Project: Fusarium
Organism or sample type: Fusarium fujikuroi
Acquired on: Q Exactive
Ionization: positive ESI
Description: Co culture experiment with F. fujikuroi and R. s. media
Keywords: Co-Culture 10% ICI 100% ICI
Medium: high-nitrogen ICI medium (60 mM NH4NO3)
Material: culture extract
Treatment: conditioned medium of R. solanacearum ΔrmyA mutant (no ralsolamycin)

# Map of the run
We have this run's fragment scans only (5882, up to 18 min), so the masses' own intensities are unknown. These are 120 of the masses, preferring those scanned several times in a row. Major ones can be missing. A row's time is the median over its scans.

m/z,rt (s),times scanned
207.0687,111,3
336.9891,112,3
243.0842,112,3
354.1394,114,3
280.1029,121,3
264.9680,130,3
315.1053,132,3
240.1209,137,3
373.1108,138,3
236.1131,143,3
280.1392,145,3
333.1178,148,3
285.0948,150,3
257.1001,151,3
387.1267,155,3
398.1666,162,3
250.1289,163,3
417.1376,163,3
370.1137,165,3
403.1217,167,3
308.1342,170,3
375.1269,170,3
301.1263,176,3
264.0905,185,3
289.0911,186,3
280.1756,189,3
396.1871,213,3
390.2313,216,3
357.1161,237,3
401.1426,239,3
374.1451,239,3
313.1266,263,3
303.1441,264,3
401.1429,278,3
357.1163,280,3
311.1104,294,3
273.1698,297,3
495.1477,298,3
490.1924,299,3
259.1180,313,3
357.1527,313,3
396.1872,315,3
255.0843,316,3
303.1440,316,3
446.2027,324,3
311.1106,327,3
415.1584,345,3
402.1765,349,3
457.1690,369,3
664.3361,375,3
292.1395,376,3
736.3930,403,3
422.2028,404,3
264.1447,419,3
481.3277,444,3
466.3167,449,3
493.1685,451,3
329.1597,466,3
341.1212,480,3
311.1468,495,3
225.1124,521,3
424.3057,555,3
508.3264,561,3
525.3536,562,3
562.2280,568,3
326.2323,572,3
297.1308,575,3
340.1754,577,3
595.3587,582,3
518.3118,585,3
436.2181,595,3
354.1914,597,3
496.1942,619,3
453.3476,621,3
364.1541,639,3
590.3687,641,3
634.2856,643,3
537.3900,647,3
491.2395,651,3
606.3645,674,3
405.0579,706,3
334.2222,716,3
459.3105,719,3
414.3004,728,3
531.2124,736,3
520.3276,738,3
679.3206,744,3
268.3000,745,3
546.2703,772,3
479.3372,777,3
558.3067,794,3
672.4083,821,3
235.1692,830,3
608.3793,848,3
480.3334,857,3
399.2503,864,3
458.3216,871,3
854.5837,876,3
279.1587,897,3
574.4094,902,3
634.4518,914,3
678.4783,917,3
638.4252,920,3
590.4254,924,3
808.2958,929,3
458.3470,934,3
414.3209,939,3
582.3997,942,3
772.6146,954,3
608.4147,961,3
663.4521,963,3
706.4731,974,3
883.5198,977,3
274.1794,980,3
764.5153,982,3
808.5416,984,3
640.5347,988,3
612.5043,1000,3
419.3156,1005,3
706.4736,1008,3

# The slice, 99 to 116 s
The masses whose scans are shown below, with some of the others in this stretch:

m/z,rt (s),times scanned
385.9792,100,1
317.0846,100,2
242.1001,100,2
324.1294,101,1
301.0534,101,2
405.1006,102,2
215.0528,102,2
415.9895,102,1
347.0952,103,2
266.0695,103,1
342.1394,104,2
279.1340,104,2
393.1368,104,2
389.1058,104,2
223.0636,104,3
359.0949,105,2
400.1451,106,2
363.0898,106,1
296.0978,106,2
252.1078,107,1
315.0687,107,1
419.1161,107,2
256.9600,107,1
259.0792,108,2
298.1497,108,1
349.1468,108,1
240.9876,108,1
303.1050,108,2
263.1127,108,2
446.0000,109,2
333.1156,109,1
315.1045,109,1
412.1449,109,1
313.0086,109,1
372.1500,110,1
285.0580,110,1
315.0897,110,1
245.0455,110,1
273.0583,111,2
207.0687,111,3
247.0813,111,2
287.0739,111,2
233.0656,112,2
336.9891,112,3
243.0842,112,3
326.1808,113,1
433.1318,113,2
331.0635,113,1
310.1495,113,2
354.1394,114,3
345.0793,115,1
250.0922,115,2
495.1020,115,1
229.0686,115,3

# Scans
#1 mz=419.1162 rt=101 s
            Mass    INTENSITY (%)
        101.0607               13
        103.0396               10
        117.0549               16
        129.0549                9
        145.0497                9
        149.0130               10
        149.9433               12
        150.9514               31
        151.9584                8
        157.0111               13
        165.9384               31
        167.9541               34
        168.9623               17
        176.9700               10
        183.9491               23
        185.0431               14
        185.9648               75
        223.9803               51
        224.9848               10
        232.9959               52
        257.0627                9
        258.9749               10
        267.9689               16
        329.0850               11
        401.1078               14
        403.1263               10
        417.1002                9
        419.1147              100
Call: Tentative composition C15H24NaO12+. Another ion of the same compound would help confirm this. Estimated probability 0.76.
Annotated peaks:
  419.1147 C15H24NaO12+ precursor
  401.1078 C15H22NaO11+ (H2O lost)
  329.0850 C12H18NaO9+ (C3H6O3 lost)
  257.0627 C9H14NaO7+
  185.0431 C6H10NaO5+
  157.0111 C4H6NaO5+
  145.0497 C6H9O4+
  129.0549 C6H9O3+
  117.0549 C5H9O3+
  103.0396 C4H7O3+
  101.0607 C5H9O2+

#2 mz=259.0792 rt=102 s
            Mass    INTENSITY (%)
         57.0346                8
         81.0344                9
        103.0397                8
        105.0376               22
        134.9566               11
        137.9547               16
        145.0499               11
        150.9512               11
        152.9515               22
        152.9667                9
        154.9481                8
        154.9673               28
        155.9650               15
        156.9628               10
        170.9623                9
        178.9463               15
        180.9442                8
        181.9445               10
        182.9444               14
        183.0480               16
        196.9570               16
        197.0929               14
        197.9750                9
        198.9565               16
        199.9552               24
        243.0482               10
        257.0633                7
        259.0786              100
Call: Fragments with one fitting formula: 103.0397 C4H7O3+, 81.0344 C5H5O+, 57.0346 C3H5O+.

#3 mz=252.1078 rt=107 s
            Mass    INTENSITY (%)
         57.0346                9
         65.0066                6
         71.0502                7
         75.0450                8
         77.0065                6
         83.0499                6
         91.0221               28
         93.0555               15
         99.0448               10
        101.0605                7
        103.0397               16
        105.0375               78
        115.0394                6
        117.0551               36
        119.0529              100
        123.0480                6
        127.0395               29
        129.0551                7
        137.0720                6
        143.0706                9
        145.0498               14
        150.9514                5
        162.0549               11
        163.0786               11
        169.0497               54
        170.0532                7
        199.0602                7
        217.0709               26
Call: Precursor loses H2O + NH3 to 217.0709. Fragments with one fitting formula: 117.0551 C5H9O3+, 115.0394 C5H7O3+, 103.0397 C4H7O3+, 101.0605 C5H9O2+, 99.0448 C5H7O2+, 93.0555 C3H9O3+, 83.0499 C5H7O+, 75.0450 C3H7O2+, 71.0502 C4H7O+, 57.0346 C3H5O+.

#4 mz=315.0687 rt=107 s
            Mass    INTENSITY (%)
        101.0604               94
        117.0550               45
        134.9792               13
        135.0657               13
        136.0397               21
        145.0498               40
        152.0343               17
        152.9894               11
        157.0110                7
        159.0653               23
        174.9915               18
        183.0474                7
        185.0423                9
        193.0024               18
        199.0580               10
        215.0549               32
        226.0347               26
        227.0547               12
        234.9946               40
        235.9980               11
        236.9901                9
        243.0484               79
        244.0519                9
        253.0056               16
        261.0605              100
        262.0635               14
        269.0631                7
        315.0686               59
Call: C11H16NaO9+; most likely C11H16O9 as [M+Na]+. No structure assigned. Estimated probability 0.82.
Annotated peaks:
  315.0686 C11H16NaO9+ precursor
  269.0631 C10H14NaO7+ (CH2O2 lost)
  243.0484 C8H12NaO7+ (C3H4O2 lost)
  215.0549 C9H11O6+
  199.0580 C7H12NaO5+
  185.0423 C6H10NaO5+
  159.0653 C7H11O4+
  157.0110 C4H6NaO5+
  145.0498 C6H9O4+
  135.0657 C5H11O4+
  117.0550 C5H9O3+
  101.0604 C5H9O2+

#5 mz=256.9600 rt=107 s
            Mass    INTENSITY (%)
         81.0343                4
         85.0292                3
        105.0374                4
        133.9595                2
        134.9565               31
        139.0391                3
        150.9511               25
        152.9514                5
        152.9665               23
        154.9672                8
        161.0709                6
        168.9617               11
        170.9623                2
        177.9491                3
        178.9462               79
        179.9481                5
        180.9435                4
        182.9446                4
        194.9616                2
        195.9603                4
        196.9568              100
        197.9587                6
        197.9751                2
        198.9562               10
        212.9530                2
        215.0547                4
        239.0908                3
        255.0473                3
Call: Reads as inorganic or metal-containing ion. Estimated probability 0.80.

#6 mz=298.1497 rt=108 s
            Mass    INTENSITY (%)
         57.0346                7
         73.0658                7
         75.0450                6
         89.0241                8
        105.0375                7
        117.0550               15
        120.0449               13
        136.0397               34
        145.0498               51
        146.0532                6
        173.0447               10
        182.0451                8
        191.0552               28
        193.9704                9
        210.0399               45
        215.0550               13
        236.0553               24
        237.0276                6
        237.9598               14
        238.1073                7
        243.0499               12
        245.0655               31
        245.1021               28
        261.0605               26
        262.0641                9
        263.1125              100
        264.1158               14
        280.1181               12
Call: The ion is C11H24NO8+. Estimated probability 1.00.
Annotated peaks:
  263.1125 C11H19O7+ (H2O + NH3 lost)
  245.1021 C11H17O6+ (2 H2O + NH3 lost)
  182.0451 C8H8NO4+
  145.0498 C6H9O4+
  117.0550 C5H9O3+
  89.0241 C3H5O3+
  75.0450 C3H7O2+
  73.0658 C4H9O+
  57.0346 C3H5O+

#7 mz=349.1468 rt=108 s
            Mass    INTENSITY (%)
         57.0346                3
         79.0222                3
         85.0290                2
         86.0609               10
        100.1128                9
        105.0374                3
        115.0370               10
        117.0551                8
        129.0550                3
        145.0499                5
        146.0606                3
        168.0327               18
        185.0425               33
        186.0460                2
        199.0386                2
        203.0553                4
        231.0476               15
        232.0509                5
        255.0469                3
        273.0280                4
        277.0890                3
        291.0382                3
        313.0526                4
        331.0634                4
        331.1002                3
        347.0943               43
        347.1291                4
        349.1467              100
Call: Fragments with one fitting formula: 117.0551 C5H9O3+, 100.1128 C6H14N+, 86.0609 C4H8NO+, 85.0290 C4H5O2+, 57.0346 C3H5O+.

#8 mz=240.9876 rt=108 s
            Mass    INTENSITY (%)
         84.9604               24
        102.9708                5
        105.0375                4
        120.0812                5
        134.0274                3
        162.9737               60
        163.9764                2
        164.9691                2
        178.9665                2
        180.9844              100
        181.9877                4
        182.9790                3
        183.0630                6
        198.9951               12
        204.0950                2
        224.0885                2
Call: Reads as inorganic or metal-containing ion. Estimated probability 0.80.

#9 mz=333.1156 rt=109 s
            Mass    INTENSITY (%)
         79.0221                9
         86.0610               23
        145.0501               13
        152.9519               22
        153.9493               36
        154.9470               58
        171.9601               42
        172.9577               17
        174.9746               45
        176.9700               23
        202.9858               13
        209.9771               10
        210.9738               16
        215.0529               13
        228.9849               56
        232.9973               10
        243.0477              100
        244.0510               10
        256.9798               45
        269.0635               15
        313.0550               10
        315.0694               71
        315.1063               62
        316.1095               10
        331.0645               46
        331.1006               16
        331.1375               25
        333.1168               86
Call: Tentative composition C12H22NaO9+. Some main peaks are unassigned, so the spectrum may be mixed.

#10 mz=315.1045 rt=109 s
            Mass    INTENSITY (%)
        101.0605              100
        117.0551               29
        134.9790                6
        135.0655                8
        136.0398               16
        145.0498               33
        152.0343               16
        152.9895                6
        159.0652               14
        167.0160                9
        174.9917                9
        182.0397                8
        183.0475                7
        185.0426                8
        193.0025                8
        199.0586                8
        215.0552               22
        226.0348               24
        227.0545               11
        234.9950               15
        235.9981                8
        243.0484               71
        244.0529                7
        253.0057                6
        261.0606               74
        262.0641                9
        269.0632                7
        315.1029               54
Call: Fragments with one fitting formula: 117.0551 C5H9O3+, 101.0605 C5H9O2+.

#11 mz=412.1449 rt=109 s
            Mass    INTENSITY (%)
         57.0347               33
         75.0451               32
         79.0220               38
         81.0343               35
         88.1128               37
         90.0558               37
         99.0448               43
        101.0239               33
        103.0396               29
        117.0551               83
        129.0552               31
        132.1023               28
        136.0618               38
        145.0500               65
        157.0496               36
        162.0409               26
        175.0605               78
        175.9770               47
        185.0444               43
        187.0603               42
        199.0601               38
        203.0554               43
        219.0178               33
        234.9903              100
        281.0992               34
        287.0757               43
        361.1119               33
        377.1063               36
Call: Formula candidates: C19H26NO7S+, score 0.12. Fragments with one fitting formula: 117.0551 C5H9O3+, 103.0396 C4H7O3+, 101.0239 C4H5O3+, 99.0448 C5H7O2+, 90.0558 C3H8NO2+, 88.1128 C5H14N+, 81.0343 C5H5O+, 75.0451 C3H7O2+, 57.0347 C3H5O+.

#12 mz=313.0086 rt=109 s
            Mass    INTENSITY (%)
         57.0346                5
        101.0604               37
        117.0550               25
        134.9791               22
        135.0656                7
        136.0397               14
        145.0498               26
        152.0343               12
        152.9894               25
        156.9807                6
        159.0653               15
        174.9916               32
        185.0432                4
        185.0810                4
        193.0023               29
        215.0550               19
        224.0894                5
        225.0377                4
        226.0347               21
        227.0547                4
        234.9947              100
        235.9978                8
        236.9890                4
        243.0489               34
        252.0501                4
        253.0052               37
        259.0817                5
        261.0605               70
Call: Fragments with one fitting formula: 101.0604 C5H9O2+.

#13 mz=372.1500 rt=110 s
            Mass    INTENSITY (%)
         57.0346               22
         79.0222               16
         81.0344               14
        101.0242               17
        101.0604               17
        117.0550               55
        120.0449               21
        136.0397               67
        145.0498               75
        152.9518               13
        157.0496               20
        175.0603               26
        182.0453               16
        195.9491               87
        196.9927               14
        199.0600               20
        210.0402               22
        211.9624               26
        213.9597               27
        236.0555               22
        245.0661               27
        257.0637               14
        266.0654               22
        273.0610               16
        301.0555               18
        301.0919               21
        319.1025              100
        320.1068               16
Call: The ion is C13H26NO11+. Estimated probability 0.97.
Annotated peaks:
  319.1025 C13H19O9+ (2 H2O + NH3 lost)
  301.0919 C13H17O8+
  273.0610 C11H13O8+
  245.0661 C10H13O7+
  199.0600 C9H11O5+
  182.0453 C8H8NO4+
  175.0603 C7H11O5+
  157.0496 C7H9O4+
  145.0498 C6H9O4+
  117.0550 C5H9O3+
  101.0604 C5H9O2+
  101.0242 C4H5O3+
  81.0344 C5H5O+
  57.0346 C3H5O+

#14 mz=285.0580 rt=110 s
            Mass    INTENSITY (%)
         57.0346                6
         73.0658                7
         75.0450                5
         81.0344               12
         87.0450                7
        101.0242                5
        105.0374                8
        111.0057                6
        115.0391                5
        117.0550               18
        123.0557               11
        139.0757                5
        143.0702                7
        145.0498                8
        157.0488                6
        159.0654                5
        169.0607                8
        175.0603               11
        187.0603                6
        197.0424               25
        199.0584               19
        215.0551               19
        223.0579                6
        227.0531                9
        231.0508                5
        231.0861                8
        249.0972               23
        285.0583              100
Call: Tentative composition C10H14NaO8+. Estimated probability 0.51.
Annotated peaks:
  285.0583 C10H14NaO8+ precursor
  231.0508 C9H11O7+ (CH3NaO lost)
  227.0531 C8H12NaO6+ (C2H2O2 lost)
  223.0579 C9H12NaO5+ (CH2O3 lost)
  215.0551 C9H11O6+ (CH3NaO2 lost)
  199.0584 C7H12NaO5+ (C3H2O3 lost)
  197.0424 C7H10NaO5+ (C3H4O3 lost)
  187.0603 C8H11O5+ (C2H3NaO3 lost)
  175.0603 C7H11O5+
  159.0654 C7H11O4+
  157.0488 C5H10NaO4+
  145.0498 C6H9O4+
  139.0757 C8H11O2+
  117.0550 C5H9O3+
  115.0391 C5H7O3+
  111.0057 C3H4NaO3+
  101.0242 C4H5O3+
  87.0450 C4H7O2+
  81.0344 C5H5O+
  75.0450 C3H7O2+
  73.0658 C4H9O+
  57.0346 C3H5O+

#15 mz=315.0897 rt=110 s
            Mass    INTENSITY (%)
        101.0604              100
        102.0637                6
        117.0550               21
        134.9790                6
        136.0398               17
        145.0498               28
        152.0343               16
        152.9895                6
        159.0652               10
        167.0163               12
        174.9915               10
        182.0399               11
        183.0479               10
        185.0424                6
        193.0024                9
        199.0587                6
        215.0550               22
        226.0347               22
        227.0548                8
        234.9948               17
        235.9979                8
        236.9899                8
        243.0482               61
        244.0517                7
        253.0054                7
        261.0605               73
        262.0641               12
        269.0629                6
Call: Precursor loses 3 H2O to 261.0605. Fragments with one fitting formula: 117.0550 C5H9O3+, 101.0604 C5H9O2+.

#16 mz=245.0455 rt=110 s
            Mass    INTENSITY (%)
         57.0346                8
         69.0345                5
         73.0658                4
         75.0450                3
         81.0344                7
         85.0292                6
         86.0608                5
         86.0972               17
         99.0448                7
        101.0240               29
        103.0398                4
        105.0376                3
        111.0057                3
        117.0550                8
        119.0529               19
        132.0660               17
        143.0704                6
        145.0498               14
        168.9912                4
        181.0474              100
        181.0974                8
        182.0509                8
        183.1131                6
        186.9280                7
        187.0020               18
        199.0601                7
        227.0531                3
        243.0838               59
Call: Fragments with one fitting formula: 81.0344 C5H5O+, 57.0346 C3H5O+.

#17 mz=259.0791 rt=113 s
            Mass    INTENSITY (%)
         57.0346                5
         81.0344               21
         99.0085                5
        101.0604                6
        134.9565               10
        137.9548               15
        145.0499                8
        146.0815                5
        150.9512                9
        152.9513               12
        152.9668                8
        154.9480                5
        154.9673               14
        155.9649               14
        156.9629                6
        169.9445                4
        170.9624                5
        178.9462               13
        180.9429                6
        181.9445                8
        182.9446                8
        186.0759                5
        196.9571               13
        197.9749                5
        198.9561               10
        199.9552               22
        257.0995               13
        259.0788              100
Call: Fragments with one fitting formula: 81.0344 C5H5O+, 57.0346 C3H5O+.

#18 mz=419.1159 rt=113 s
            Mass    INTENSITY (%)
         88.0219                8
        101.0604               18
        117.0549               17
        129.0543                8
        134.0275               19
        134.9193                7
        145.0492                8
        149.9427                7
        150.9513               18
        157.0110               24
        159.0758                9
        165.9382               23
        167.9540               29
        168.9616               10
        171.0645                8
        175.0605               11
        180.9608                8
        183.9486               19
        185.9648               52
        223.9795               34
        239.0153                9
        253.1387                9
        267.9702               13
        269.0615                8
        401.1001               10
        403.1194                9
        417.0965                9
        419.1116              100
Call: Fragments with one fitting formula: 117.0549 C5H9O3+.

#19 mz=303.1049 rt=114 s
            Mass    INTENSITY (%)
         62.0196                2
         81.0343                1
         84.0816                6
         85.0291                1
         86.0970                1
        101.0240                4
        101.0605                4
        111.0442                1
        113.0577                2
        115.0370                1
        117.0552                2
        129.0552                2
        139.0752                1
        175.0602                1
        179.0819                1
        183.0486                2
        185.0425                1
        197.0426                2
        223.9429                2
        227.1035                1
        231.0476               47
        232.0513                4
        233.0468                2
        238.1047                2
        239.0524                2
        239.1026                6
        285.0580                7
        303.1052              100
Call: Fragments with one fitting formula: 101.0605 C5H9O2+, 101.0240 C4H5O3+, 84.0816 C5H10N+.

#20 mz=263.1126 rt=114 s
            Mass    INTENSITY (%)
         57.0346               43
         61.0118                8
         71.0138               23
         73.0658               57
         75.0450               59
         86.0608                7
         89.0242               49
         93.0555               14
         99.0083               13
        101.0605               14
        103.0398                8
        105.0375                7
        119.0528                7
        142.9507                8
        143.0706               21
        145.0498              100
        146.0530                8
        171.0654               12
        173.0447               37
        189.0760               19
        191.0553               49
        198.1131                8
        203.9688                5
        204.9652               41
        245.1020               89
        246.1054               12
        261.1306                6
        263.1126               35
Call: Precursor loses H2O to 245.1020, C6H10O5 to 101.0605. Fragments with one fitting formula: 103.0398 C4H7O3+, 101.0605 C5H9O2+, 99.0083 C4H3O3+, 93.0555 C3H9O3+, 89.0242 C3H5O3+, 86.0608 C4H8NO+, 75.0450 C3H7O2+, 73.0658 C4H9O+, 71.0138 C3H3O2+, 57.0346 C3H5O+.

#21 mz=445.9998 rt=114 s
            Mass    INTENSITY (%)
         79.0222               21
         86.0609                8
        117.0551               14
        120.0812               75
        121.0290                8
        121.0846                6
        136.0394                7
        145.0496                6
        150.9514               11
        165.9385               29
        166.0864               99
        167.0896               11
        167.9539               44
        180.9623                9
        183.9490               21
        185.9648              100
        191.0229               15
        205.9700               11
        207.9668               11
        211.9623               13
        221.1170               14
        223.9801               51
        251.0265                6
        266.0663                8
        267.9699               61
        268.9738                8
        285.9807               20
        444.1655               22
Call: Reads as inorganic or metal-containing ion. Estimated probability 0.80.

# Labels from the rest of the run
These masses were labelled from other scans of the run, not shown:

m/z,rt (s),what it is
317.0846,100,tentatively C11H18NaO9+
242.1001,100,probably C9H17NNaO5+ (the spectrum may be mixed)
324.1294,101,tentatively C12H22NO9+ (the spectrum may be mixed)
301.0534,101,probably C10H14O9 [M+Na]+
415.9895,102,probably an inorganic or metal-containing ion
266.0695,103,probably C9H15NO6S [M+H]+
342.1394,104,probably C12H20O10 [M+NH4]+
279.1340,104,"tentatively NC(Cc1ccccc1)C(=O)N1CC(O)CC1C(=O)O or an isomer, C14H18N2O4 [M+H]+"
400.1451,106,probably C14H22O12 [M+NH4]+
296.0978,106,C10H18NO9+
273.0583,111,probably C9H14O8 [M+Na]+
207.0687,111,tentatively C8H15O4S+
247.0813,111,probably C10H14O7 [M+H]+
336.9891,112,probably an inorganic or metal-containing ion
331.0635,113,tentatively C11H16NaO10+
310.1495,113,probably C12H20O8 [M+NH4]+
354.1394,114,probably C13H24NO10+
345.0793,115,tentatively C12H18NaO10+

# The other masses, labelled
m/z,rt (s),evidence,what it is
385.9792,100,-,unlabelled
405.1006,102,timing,probably [M+Na]+ of the molecule that gives 400.1451 (C14H22O12)
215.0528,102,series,"probably a PEG-type polymer or detergent, in a series with steps of C2H4O"
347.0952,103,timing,probably [M+Na]+ of the molecule that gives 342.1394 (C12H20O10)
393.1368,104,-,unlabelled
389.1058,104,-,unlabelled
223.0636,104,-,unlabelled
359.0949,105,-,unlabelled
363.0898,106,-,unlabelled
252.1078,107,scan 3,unlabelled
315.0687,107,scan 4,probably C11H16O9 [M+Na]+
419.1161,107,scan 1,tentatively C15H24NaO12+
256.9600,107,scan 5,probably an inorganic or metal-containing ion
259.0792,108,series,"probably a PEG-type polymer or detergent, in a series with steps of C2H4O"
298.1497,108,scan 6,C11H24NO8+
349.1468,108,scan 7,unlabelled
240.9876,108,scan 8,probably an inorganic or metal-containing ion
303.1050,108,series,"probably a PEG-type polymer or detergent, in a series with steps of C2H4O"
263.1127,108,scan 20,unlabelled
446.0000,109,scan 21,probably an inorganic or metal-containing ion
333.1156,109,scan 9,tentatively C12H22NaO9+ (the spectrum may be mixed)
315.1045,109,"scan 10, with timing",probably [M+Na]+ of the molecule that gives 310.1495 (C12H20O8)
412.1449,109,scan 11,unlabelled
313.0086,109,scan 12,unlabelled
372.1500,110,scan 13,C13H26NO11+
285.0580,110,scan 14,tentatively C10H14NaO8+
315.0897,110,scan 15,unlabelled
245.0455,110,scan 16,unlabelled
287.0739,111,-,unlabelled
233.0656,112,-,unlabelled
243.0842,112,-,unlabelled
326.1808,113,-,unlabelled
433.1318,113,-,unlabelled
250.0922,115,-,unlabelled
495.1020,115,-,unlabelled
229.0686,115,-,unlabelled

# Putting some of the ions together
- At 104 s, 2 masses probably come from one molecule, C12H20O10: 342.1394 [M+NH4]+ and 347.0952 [M+Na]+.
- At 106 s, 2 masses probably come from one molecule, C14H22O12: 400.1451 [M+NH4]+ and 405.1006 [M+Na]+.
- At 113 s, 2 masses probably come from one molecule, C12H20O8: 310.1495 [M+NH4]+ and 315.1045 [M+Na]+.